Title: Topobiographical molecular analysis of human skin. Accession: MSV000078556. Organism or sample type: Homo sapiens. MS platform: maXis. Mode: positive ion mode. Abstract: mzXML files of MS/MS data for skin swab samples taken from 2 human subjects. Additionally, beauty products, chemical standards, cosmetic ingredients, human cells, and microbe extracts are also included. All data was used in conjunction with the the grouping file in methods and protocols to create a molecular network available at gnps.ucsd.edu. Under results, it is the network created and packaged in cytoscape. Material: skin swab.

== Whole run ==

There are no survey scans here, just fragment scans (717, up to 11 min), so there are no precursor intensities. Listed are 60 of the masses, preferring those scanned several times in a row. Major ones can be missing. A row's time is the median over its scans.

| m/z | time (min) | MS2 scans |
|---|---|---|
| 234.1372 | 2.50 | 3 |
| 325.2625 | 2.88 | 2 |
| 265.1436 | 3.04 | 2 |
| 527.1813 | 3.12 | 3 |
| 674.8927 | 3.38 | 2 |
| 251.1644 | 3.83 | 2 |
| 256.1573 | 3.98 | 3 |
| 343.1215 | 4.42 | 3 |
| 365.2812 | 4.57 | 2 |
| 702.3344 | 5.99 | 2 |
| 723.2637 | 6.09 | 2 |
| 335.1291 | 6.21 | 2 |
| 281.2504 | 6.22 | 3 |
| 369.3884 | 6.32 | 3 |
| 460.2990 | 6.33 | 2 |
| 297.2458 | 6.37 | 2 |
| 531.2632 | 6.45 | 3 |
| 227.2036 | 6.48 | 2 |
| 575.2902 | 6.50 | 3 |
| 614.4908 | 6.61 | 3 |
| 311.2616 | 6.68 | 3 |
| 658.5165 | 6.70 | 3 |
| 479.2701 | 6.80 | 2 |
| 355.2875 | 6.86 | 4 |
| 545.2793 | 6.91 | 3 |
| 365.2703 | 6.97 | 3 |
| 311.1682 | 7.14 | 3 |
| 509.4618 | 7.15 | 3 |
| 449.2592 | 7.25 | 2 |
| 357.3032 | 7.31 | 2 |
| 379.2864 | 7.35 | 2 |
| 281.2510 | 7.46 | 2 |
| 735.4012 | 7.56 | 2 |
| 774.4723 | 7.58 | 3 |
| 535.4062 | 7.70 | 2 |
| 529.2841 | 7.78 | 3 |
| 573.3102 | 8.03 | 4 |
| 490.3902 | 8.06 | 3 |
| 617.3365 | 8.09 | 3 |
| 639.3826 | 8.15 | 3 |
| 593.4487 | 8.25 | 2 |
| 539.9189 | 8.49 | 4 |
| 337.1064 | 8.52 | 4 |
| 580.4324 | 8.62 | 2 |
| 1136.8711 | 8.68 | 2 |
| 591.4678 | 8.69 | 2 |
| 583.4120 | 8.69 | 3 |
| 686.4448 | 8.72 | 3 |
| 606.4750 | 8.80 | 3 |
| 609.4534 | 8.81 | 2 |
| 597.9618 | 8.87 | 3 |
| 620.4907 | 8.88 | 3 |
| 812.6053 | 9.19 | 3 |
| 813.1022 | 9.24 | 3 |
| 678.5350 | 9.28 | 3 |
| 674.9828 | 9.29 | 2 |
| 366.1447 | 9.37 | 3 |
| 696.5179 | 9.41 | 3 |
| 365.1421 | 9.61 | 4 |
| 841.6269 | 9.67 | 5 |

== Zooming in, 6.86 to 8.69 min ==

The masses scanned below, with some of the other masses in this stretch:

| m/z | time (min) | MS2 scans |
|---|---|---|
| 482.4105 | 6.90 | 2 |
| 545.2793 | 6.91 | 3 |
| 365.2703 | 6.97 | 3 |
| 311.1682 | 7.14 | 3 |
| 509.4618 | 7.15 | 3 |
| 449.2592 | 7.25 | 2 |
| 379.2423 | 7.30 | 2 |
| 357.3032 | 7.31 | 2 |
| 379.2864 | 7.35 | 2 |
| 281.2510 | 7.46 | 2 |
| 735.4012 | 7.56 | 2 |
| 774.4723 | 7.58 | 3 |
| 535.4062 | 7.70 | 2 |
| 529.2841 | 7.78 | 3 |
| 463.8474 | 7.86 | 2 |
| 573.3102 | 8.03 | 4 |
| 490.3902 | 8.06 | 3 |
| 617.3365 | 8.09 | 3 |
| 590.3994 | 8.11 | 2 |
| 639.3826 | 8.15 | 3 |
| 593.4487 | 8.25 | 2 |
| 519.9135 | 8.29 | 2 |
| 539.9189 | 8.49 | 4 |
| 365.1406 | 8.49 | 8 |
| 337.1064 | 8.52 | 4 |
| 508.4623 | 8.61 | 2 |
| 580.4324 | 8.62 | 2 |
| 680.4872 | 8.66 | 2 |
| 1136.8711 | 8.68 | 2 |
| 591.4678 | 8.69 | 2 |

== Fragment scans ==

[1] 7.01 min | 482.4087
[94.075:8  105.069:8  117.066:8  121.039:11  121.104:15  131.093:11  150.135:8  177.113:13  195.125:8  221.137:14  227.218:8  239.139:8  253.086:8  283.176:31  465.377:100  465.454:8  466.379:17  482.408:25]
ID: C25H56NO7+; most likely C25H52O7 as [M+NH4]+. No structure assigned. A better scan would help confirm this.
Fragment ions: m/z 105.069 C8H9+; m/z 283.176 C12H27O7+; m/z 465.377 C25H53O7+ (loss of NH3); m/z 482.408 C25H56NO7+ precursor
Possible structures for C25H52O7 [M+NH4]+ (probability): CCCCCCCCCCCCCOCCOCCOCCOCCOCCOCCO (24%); CC(C)CCCCCCCCCCOCCOCCOCCOCCOCCOCCO (11%); something else (65%)

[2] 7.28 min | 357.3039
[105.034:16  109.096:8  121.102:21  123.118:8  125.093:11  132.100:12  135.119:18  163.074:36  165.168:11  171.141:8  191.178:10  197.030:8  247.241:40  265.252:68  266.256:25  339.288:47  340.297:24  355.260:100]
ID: Composition C21H41O4+; not identified further.
Fragment ions: m/z 105.034 C7H5O+; m/z 121.102 C9H13+; m/z 123.118 C9H15+; m/z 191.178 C14H23+; m/z 247.241 C18H31+; m/z 265.252 C18H33O+ (loss of C3H8O3); m/z 339.288 C21H39O3+ (loss of H2O)

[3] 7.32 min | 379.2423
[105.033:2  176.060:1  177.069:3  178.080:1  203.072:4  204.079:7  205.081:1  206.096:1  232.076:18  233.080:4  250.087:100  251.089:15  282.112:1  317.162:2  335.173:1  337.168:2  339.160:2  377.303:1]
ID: Likely Octocrylene, CCCCC(CC)COC(=O)C(C#N)=C(c1ccccc1)c1ccccc1 (C24H27NO2, [M+NH4]+).
Fragment ions: m/z 204.079 C15H10N+; m/z 250.087 C16H12NO2+
Possible structures for C24H27NO2 [M+NH4]+ (probability): Octocrylene, CCCCC(CC)COC(=O)C(C#N)=C(c1ccccc1)c1ccccc1 (78%); octan-2-yl 2-cyano-3,3-diphenylprop-2-enoate, CCCCCCC(C)OC(=O)C(C#N)=C(c1ccccc1)c1ccccc1 (4%); something else (18%)

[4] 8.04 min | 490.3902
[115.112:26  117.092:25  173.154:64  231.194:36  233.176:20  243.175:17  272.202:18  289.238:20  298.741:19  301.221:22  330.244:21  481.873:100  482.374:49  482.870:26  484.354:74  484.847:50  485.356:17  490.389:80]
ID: Ion formula probably C30H52NO4+. A better scan would help confirm this.

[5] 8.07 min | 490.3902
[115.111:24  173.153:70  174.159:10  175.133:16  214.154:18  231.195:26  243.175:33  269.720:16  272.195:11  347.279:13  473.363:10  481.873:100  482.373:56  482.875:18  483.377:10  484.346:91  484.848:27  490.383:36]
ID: Ion formula probably C30H52NO4+. A better scan would help confirm this. Some main peaks are unassigned, so the spectrum may be mixed.

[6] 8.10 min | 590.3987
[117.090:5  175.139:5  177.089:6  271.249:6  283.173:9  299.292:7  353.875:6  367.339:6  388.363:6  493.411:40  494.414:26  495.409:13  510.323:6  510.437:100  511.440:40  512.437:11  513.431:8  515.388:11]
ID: Ion formula probably C27H60NO10S+. A better scan would help confirm this.

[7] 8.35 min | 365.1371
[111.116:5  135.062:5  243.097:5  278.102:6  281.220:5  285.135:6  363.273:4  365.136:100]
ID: Composition C20H22NaO5+; not identified further. Another ion of the same compound would help confirm this.

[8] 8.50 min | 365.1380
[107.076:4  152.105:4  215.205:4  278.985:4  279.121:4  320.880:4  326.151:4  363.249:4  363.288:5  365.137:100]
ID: Ion formula probably C20H22NaO5+. Another ion of the same compound would help confirm this.

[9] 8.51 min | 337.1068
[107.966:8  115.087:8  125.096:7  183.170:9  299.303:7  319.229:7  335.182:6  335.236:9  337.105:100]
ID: Ion formula probably C18H18NaO5+. Another ion of the same compound would help confirm this.

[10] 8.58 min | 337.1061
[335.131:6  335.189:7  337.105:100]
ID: Ion formula probably C20H17O5+. May be an in-source fragment.

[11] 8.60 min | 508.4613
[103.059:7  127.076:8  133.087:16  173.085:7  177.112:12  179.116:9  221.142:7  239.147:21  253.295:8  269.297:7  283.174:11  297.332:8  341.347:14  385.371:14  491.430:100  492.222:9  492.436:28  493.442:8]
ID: C28H62NO6+; most likely C28H58O6 as [M+NH4]+. No structure assigned. A better scan would help confirm this.
Fragment ions: m/z 127.076 C7H11O2+; m/z 239.147 C10H23O6+; m/z 491.430 C28H59O6+ (loss of NH3)
Possible structures for C28H58O6 [M+NH4]+ (probability): 2-[2-[2-[2-(2-octadecoxyethoxy)ethoxy]ethoxy]ethoxy]ethanol, CCCCCCCCCCCCCCCCCCOCCOCCOCCOCCOCCO (32%); something else (68%)

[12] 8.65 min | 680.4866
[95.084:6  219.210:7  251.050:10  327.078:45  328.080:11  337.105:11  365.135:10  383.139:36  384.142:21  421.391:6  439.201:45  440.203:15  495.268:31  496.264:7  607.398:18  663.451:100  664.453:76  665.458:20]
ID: Ion formula probably C42H67NO4P+.
Fragment ions: m/z 95.084 C7H11+; m/z 219.210 C16H27+; m/z 383.139 C22H24O4P+; m/z 439.201 C26H32O4P+; m/z 495.268 C30H40O4P+; m/z 663.451 C42H64O4P+ (loss of NH3); m/z 664.453 C41H63NO4P+ (loss of CH4)

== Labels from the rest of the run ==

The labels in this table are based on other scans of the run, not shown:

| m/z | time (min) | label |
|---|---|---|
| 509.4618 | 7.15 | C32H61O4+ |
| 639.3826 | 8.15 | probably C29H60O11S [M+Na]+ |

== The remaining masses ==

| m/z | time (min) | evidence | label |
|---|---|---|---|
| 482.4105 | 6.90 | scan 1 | probably C25H52O7 [M+NH4]+, in a PEG-type series, so probably a contaminant |
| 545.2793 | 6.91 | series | probably a PEG-type polymer or detergent, one of a series with steps of C2H4O |
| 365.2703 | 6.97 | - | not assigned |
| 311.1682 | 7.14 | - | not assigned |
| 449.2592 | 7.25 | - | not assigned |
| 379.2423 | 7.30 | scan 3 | likely Octocrylene, C24H27NO2 [M+NH4]+, usually a lab contaminant |
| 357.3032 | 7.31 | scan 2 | C21H41O4+ |
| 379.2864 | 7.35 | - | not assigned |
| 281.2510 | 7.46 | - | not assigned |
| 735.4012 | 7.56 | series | probably a PEG-type polymer or detergent, one of a series with steps of C2H4O |
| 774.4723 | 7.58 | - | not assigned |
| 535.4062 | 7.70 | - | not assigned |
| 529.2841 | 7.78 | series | probably a PEG-type polymer or detergent, one of a series with steps of C2H4O |
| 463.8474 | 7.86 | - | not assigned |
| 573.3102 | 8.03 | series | probably a PEG-type polymer or detergent, one of a series with steps of C2H4O |
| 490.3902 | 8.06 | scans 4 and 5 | tentatively C30H52NO4+ |
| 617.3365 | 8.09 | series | probably a PEG-type polymer or detergent, one of a series with steps of C2H4O |
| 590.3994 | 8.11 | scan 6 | tentatively C27H60NO10S+, in a PEG-type series, so probably a contaminant |
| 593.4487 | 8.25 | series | probably a PEG-type polymer or detergent, one of a series with steps of C2H4O |
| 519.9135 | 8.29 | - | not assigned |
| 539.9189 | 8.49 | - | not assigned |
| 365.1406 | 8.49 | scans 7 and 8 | probably C20H22NaO5+ |
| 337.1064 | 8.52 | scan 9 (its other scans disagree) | tentatively C18H18NaO5+ |
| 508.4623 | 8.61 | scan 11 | probably C28H58O6 [M+NH4]+, in a PEG-type series, so probably a contaminant |
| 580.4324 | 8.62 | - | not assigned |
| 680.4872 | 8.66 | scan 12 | tentatively C42H67NO4P+ |
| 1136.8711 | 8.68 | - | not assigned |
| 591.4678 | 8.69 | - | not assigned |